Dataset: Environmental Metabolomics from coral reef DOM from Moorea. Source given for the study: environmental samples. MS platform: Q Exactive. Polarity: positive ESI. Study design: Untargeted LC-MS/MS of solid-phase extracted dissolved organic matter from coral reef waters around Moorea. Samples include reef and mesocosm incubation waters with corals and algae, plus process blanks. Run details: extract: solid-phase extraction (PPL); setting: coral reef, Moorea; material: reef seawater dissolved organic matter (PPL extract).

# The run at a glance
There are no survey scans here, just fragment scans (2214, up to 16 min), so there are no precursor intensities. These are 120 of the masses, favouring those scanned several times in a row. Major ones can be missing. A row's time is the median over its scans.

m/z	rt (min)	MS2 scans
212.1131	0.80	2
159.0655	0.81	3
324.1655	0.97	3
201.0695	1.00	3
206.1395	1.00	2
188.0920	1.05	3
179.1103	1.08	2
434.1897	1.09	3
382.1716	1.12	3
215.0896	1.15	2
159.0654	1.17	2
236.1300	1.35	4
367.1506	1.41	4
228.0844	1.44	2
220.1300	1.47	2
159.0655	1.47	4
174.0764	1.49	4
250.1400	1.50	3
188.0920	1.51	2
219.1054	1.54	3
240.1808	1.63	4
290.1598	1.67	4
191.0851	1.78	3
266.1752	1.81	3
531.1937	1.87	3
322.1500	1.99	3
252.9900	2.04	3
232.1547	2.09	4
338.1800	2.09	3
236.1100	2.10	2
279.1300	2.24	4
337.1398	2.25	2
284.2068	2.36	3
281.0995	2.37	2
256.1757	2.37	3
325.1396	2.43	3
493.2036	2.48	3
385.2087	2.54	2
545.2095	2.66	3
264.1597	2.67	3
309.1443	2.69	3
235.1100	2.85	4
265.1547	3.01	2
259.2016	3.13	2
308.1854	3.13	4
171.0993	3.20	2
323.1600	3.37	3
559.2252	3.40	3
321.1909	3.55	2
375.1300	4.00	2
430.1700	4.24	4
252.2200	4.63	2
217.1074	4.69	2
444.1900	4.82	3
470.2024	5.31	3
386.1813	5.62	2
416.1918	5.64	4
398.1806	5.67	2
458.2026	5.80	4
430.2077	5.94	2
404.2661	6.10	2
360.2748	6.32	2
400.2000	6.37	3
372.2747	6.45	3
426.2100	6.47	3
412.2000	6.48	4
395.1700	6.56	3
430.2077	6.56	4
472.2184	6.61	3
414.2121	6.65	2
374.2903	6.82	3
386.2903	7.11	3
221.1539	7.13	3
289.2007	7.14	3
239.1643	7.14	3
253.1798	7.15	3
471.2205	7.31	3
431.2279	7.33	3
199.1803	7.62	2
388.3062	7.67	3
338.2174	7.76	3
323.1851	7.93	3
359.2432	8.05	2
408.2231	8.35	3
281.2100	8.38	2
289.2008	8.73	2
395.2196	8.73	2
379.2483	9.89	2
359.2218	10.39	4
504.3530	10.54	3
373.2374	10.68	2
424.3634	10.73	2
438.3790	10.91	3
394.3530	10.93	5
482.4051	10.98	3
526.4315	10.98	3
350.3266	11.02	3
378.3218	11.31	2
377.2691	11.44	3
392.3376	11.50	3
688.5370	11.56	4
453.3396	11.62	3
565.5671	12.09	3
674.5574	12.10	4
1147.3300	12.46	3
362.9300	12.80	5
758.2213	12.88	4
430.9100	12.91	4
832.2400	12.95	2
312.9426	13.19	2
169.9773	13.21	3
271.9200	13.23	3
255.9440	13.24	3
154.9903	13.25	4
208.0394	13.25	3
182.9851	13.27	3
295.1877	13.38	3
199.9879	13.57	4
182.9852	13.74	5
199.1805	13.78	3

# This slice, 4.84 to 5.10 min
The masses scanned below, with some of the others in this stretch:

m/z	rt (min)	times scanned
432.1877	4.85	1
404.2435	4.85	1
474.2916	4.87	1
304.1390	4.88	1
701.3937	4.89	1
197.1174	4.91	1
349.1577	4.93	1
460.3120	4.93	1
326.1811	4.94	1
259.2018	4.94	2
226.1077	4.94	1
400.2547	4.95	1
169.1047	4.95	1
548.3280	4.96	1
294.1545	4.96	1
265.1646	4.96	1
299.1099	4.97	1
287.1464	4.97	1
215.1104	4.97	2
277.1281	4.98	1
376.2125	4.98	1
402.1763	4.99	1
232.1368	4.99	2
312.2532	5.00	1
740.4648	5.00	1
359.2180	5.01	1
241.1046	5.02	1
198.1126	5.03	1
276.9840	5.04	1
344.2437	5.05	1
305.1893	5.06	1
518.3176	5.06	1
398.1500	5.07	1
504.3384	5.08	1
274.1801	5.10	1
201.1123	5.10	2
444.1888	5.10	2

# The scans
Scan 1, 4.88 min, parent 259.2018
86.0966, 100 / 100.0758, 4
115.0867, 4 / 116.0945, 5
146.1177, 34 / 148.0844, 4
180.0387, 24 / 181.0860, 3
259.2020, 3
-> Tentatively Leu-leu-ome, COC(=O)C(CC(C)C)NC(=O)C(N)CC(C)C or a related isomer (C13H26N2O3, [M+H]+).
Fragment ions: 86.0966 = C5H12N+; 115.0867 = C5H11N2O+; 146.1177 = C7H16NO2+; 259.2020 = C13H27N2O3+ (precursor)

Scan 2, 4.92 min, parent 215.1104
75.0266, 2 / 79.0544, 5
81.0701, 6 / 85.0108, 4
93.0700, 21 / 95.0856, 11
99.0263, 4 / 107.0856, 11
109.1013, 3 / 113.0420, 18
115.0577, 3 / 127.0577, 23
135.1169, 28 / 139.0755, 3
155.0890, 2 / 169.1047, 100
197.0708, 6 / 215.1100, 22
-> C11H19O2S+; most likely C11H18O2S as [M+H]+. No structure assigned.
Fragment ions: 79.0544 = C6H7+; 81.0701 = C6H9+; 93.0700 = C7H9+; 95.0856 = C7H11+; 107.0856 = C8H11+; 113.0420 = C6H9S+; 127.0577 = C7H11S+; 135.1169 = C10H15+; 169.1047 = C10H17S+; 215.1100 = C11H19O2S+ (precursor)

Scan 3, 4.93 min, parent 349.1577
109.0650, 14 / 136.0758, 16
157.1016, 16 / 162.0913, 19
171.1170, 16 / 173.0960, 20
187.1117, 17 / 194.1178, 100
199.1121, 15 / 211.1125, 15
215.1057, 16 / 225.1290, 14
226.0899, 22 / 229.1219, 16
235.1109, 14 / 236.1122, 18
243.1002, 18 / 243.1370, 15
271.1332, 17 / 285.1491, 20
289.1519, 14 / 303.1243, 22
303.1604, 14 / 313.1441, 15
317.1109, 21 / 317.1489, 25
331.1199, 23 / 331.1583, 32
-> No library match. Formula: undetermined. Small ions: 171.1170 C13H15+, 157.1016 C12H13+, 136.0758 C8H10NO+, 109.0650 C7H9O+.

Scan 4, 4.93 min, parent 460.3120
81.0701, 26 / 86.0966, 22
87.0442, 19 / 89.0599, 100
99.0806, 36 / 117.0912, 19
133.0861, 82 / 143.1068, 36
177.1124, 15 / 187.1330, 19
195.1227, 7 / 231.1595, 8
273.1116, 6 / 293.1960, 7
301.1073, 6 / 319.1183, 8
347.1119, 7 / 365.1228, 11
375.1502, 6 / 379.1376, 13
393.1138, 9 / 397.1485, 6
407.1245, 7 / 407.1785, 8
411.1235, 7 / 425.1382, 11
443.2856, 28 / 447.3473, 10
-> Composition C20H46NO10+; not identified further. Class: Organooxygen compounds.
Fragment ions: 81.0701 = C6H9+; 87.0442 = C4H7O2+; 89.0599 = C4H9O2+; 99.0806 = C6H11O+; 117.0912 = C6H13O2+; 133.0861 = C6H13O3+; 143.1068 = C8H15O2+; 177.1124 = C8H17O4+; 187.1330 = C10H19O3+; 195.1227 = C8H19O5+; 231.1595 = C12H23O4+; 443.2856 = C20H43O10+

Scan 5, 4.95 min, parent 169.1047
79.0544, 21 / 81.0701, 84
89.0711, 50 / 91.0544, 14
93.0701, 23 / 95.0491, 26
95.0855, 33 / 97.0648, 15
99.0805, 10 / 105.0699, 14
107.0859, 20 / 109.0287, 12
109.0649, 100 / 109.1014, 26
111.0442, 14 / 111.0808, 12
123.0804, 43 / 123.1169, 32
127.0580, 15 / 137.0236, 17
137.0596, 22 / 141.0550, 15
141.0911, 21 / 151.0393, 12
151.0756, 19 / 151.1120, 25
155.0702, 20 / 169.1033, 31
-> Composition C10H17S+; not identified further. Possibly formed in the source.

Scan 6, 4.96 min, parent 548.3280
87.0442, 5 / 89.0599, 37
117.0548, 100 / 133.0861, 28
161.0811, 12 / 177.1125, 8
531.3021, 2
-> [M+NH4]+ of C23H46O13, probably COC(=O)COCCOCCOCCOCCOCCOCCOCCOCCOCCOCCO. Class: Carboxylic acids and derivatives.
Fragment ions: 87.0442 = C4H7O2+; 89.0599 = C4H9O2+; 117.0548 = C5H9O3+; 133.0861 = C6H13O3+; 161.0811 = C7H13O4+; 177.1125 = C8H17O4+
Possible structures for C23H46O13 [M+NH4]+ (probability): 0.73 COC(=O)COCCOCCOCCOCCOCCOCCOCCOCCOCCOCCO; 0.04 O=C(O)CCOCCOCCOCCOCCOCCOCCOCCOCCOCCOCCO; 0.23 something else

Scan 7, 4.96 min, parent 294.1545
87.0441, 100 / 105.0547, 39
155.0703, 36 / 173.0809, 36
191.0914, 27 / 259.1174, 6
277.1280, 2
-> [M+NH4]+ of C12H20O7; best candidate, uncertain: 3R-[3R-(3R-Hydroxybutyryloxy)-butyryloxy)buteric acid, CC(O)CC(=O)OC(C)CC(=O)OC(C)CC(=O)O.
Fragment ions: 87.0441 = C4H7O2+; 105.0547 = C4H9O3+; 155.0703 = C8H11O3+; 173.0809 = C8H13O4+; 191.0914 = C8H15O5+; 259.1174 = C12H19O6+
Possible structures for C12H20O7 [M+NH4]+ (probability): 0.70 3R-[3R-(3R-Hydroxybutyryloxy)-butyryloxy)buteric acid, CC(O)CC(=O)OC(C)CC(=O)OC(C)CC(=O)O; 0.30 something else

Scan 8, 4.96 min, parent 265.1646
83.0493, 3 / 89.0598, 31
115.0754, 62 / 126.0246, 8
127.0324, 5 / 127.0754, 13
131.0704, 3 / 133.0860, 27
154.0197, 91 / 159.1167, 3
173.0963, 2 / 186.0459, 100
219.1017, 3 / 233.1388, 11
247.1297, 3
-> Best ion formula, uncertain: C12H25O6+. A better scan would help confirm this. Some main peaks are unassigned, so the spectrum may be mixed.

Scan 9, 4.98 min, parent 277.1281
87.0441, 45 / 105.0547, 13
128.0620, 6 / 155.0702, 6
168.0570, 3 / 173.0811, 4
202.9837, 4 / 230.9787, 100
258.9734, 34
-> Comes out with scan 7, and the two masses fit one molecule, C12H20O7, as [M+NH4]+ there and [M+H]+ here. The ion is then C12H21O7+.

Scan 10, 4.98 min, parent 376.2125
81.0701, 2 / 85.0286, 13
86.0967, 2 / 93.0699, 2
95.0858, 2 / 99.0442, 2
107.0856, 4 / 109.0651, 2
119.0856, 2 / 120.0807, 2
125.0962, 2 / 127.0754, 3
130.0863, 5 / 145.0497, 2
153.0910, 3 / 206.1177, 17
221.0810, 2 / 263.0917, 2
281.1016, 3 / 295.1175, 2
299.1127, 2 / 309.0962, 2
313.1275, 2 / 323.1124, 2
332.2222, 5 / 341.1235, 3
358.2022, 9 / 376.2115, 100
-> C21H30NO5+; most likely C21H29NO5 as [M+H]+. No structure assigned.
Fragment ions: 81.0701 = C6H9+; 85.0286 = C4H5O2+; 86.0967 = C5H12N+; 93.0699 = C7H9+; 95.0858 = C7H11+; 99.0442 = C5H7O2+; 107.0856 = C8H11+; 109.0651 = C7H9O+; 119.0856 = C9H11+; 120.0807 = C8H10N+; 125.0962 = C8H13O+; 127.0754 = C7H11O2+; 130.0863 = C6H12NO2+; 145.0497 = C6H9O4+; 153.0910 = C9H13O2+; 206.1177 = C12H16NO2+; 221.0810 = C12H13O4+; 263.0917 = C14H15O5+; 332.2222 = C20H30NO3+; 358.2022 = C21H28NO4+; 376.2115 = C21H30NO5+ (precursor)

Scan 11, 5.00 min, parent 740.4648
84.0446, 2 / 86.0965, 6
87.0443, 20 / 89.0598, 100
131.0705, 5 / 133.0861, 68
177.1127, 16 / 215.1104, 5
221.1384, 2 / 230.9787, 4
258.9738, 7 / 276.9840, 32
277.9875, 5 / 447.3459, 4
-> [M+NH4]+ of C32H66O17, probably HO-PEG16-OH, OCCOCCOCCOCCOCCOCCOCCOCCOCCOCCOCCOCCOCCOCCOCCOCCO.
Fragment ions: 87.0443 = C4H7O2+; 89.0598 = C4H9O2+; 131.0705 = C6H11O3+; 133.0861 = C6H13O3+; 177.1127 = C8H17O4+
Possible structures for C32H66O17 [M+NH4]+ (probability): 0.81 HO-PEG16-OH, OCCOCCOCCOCCOCCOCCOCCOCCOCCOCCOCCOCCOCCOCCOCCOCCO; 0.19 something else

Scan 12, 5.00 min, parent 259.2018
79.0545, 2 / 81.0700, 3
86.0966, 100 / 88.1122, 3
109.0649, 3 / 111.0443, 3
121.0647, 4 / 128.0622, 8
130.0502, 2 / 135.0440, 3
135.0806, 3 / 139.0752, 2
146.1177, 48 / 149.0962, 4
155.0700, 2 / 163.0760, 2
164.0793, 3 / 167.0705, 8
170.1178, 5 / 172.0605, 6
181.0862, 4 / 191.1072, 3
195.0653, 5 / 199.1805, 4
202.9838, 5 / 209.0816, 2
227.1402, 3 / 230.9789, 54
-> Tentatively Leu-leu-ome, COC(=O)C(CC(C)C)NC(=O)C(N)CC(C)C or a related isomer (C13H26N2O3, [M+H]+).
Fragment ions: 86.0966 = C5H12N+; 146.1177 = C7H16NO2+; 170.1178 = C9H16NO2+

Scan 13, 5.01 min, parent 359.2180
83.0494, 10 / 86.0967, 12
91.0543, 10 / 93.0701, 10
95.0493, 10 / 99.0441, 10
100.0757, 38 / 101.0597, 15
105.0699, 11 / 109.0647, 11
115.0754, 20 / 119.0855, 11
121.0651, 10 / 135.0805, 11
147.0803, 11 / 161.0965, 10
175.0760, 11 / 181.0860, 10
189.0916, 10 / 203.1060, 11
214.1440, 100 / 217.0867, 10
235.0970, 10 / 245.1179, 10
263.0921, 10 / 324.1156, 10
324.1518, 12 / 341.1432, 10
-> C17H31N2O6+; most likely C17H30N2O6 as [M+H]+. No structure assigned.
Fragment ions: 83.0494 = C5H7O+; 86.0967 = C5H12N+; 91.0543 = C7H7+; 93.0701 = C7H9+; 95.0493 = C6H7O+; 99.0441 = C5H7O2+; 100.0757 = C5H10NO+; 101.0597 = C5H9O2+; 105.0699 = C8H9+; 109.0647 = C7H9O+; 115.0754 = C6H11O2+; 119.0855 = C9H11+; 121.0651 = C8H9O+; 135.0805 = C9H11O+; 147.0803 = C10H11O+; 161.0965 = C11H13O+; 175.0760 = C11H11O2+; 181.0860 = C10H13O3+; 189.0916 = C12H13O2+; 214.1440 = C11H20NO3+; 245.1179 = C15H17O3+

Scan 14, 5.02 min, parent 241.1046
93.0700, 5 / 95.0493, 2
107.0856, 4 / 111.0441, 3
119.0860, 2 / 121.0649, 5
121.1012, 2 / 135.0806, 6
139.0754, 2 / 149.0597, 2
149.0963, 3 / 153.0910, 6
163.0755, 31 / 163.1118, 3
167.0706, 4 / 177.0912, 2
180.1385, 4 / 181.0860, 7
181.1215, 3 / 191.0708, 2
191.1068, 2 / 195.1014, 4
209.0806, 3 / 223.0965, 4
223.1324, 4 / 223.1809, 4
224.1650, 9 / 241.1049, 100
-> C10H18NaO5+; most likely C10H18O5 as [M+Na]+. No structure assigned.
Fragment ions: 93.0700 = C7H9+; 95.0493 = C6H7O+; 107.0856 = C8H11+; 111.0441 = C6H7O2+; 119.0860 = C9H11+; 121.0649 = C8H9O+; 121.1012 = C9H13+; 135.0806 = C9H11O+; 139.0754 = C8H11O2+; 149.0597 = C9H9O2+; 149.0963 = C10H13O+; 153.0910 = C9H13O2+; 163.0755 = C10H11O2+; 167.0706 = C9H11O3+; 181.0860 = C10H13O3+; 241.1049 = C10H18NaO5+ (precursor)

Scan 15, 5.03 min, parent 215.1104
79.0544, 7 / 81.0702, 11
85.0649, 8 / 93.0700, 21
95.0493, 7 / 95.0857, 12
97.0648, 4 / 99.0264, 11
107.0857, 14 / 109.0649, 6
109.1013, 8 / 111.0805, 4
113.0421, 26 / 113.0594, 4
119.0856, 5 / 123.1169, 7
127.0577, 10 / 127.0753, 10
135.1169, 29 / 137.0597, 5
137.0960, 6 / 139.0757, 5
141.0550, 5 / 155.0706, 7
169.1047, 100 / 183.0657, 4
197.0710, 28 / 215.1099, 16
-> C11H19O2S+; most likely C11H18O2S as [M+H]+. No structure assigned.
Fragment ions: 79.0544 = C6H7+; 81.0702 = C6H9+; 85.0649 = C5H9O+; 93.0700 = C7H9+; 95.0493 = C6H7O+; 95.0857 = C7H11+; 97.0648 = C6H9O+; 99.0264 = C5H7S+; 107.0857 = C8H11+; 109.0649 = C7H9O+; 109.1013 = C8H13+; 111.0805 = C7H11O+; 113.0421 = C6H9S+; 113.0594 = C6H9O2+; 119.0856 = C9H11+; 123.1169 = C9H15+; 127.0577 = C7H11S+; 127.0753 = C7H11O2+; 135.1169 = C10H15+; 137.0597 = C8H9O2+; 137.0960 = C9H13O+; 139.0757 = C8H11O2+; 169.1047 = C10H17S+; 215.1099 = C11H19O2S+ (precursor)

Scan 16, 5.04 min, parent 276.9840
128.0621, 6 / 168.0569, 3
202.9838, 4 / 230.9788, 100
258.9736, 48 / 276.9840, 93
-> Likely inorganic or metal-containing ion.

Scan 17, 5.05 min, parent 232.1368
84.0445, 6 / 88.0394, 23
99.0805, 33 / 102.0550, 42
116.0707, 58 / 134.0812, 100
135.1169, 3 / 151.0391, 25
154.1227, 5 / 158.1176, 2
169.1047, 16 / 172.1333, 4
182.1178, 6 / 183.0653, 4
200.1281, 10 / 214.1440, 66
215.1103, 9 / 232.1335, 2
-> Elutes with scan 2, and together they fit one molecule, C11H18O2S, as [M+H]+ there and [M+NH4]+ here. So this ion is probably C11H22NO2S+.

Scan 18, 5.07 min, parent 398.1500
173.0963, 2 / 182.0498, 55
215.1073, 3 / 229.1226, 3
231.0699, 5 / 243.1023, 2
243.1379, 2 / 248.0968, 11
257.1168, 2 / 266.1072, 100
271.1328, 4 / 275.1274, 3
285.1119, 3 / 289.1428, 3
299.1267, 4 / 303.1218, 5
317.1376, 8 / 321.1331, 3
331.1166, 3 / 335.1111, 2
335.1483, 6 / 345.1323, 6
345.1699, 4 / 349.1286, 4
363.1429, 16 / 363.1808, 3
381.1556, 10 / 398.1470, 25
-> Tentatively 2-Methylthioribosyl-trans-zeatin, CSc1nc(NCC=C(C)CO)c2ncn(C3OC(CO)C(O)C3O)c2n1 or a related isomer (C16H23N5O5S, [M+H]+).
Fragment ions: 182.0498 = C6H8N5S+; 231.0699 = C11H11N4S+; 248.0968 = C11H14N5S+; 266.1072 = C11H16N5OS+; 398.1470 = C16H24N5O5S+ (precursor)
Possible structures for C16H23N5O5S [M+H]+ (probability): 0.27 2-Methylthioribosyl-trans-zeatin, CSc1nc(NCC=C(C)CO)c2ncn(C3OC(CO)C(O)C3O)c2n1; 0.73 something else

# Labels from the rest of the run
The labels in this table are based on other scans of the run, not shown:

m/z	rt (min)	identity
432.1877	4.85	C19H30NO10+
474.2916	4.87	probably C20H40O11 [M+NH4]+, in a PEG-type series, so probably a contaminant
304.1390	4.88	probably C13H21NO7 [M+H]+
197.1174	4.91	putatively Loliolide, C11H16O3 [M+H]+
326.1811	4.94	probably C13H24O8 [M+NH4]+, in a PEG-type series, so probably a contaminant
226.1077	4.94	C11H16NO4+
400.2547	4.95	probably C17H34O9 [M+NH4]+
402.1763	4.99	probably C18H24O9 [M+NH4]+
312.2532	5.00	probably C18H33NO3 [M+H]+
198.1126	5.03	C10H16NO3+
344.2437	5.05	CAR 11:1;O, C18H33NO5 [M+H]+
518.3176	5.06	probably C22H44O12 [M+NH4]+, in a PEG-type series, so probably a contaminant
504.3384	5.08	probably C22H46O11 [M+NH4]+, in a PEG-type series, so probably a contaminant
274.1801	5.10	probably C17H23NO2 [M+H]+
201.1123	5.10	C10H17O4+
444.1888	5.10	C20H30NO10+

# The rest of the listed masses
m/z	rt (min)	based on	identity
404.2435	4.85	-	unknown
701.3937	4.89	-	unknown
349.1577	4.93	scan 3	unknown
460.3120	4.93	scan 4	C20H46NO10+, in a PEG-type series, so probably a contaminant
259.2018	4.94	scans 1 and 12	tentatively Leu-leu-ome or an isomer, C13H26N2O3 [M+H]+
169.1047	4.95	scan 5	probably C10H17S+
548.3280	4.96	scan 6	likely COC(=O)COCCOCCOCCOCCOCCOCCOCCOCCOCCOCCO, C23H46O13 [M+NH4]+, usually a lab contaminant
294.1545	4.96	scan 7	tentatively 3R-[3R-(3R-Hydroxybutyryloxy)-butyryloxy)buteric acid, C12H20O7 [M+NH4]+
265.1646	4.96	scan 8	tentatively C12H25O6+ (the spectrum may be mixed)
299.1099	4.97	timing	probably [M+Na]+ of the molecule that gives 294.1545 (C12H20O7)
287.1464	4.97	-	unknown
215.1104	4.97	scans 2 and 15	probably C11H18O2S [M+H]+
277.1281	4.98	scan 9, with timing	probably [M+H]+ of the molecule that gives 294.1545 (C12H20O7)
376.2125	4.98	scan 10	probably C21H29NO5 [M+H]+
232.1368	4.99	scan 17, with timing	probably [M+NH4]+ of the molecule that gives 215.1104 (C11H18O2S)
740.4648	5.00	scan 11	likely HO-PEG16-OH, C32H66O17 [M+NH4]+, usually a lab contaminant
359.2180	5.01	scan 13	probably C17H30N2O6 [M+H]+
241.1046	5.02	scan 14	probably C10H18O5 [M+Na]+
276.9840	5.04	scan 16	probably an inorganic or metal-containing ion
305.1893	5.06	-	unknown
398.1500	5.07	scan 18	tentatively 2-Methylthioribosyl-trans-zeatin or an isomer, C16H23N5O5S [M+H]+

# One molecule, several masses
- At 4.96 min, 3 masses probably come from one molecule, tentatively 3R-[3R-(3R-Hydroxybutyryloxy)-butyryloxy)buteric acid (C12H20O7): 294.1545 [M+NH4]+, 277.1281 [M+H]+ and 299.1099 [M+Na]+.
- At 4.97 min, 2 masses probably come from one molecule, C11H18O2S: 215.1104 [M+H]+ and 232.1368 [M+NH4]+.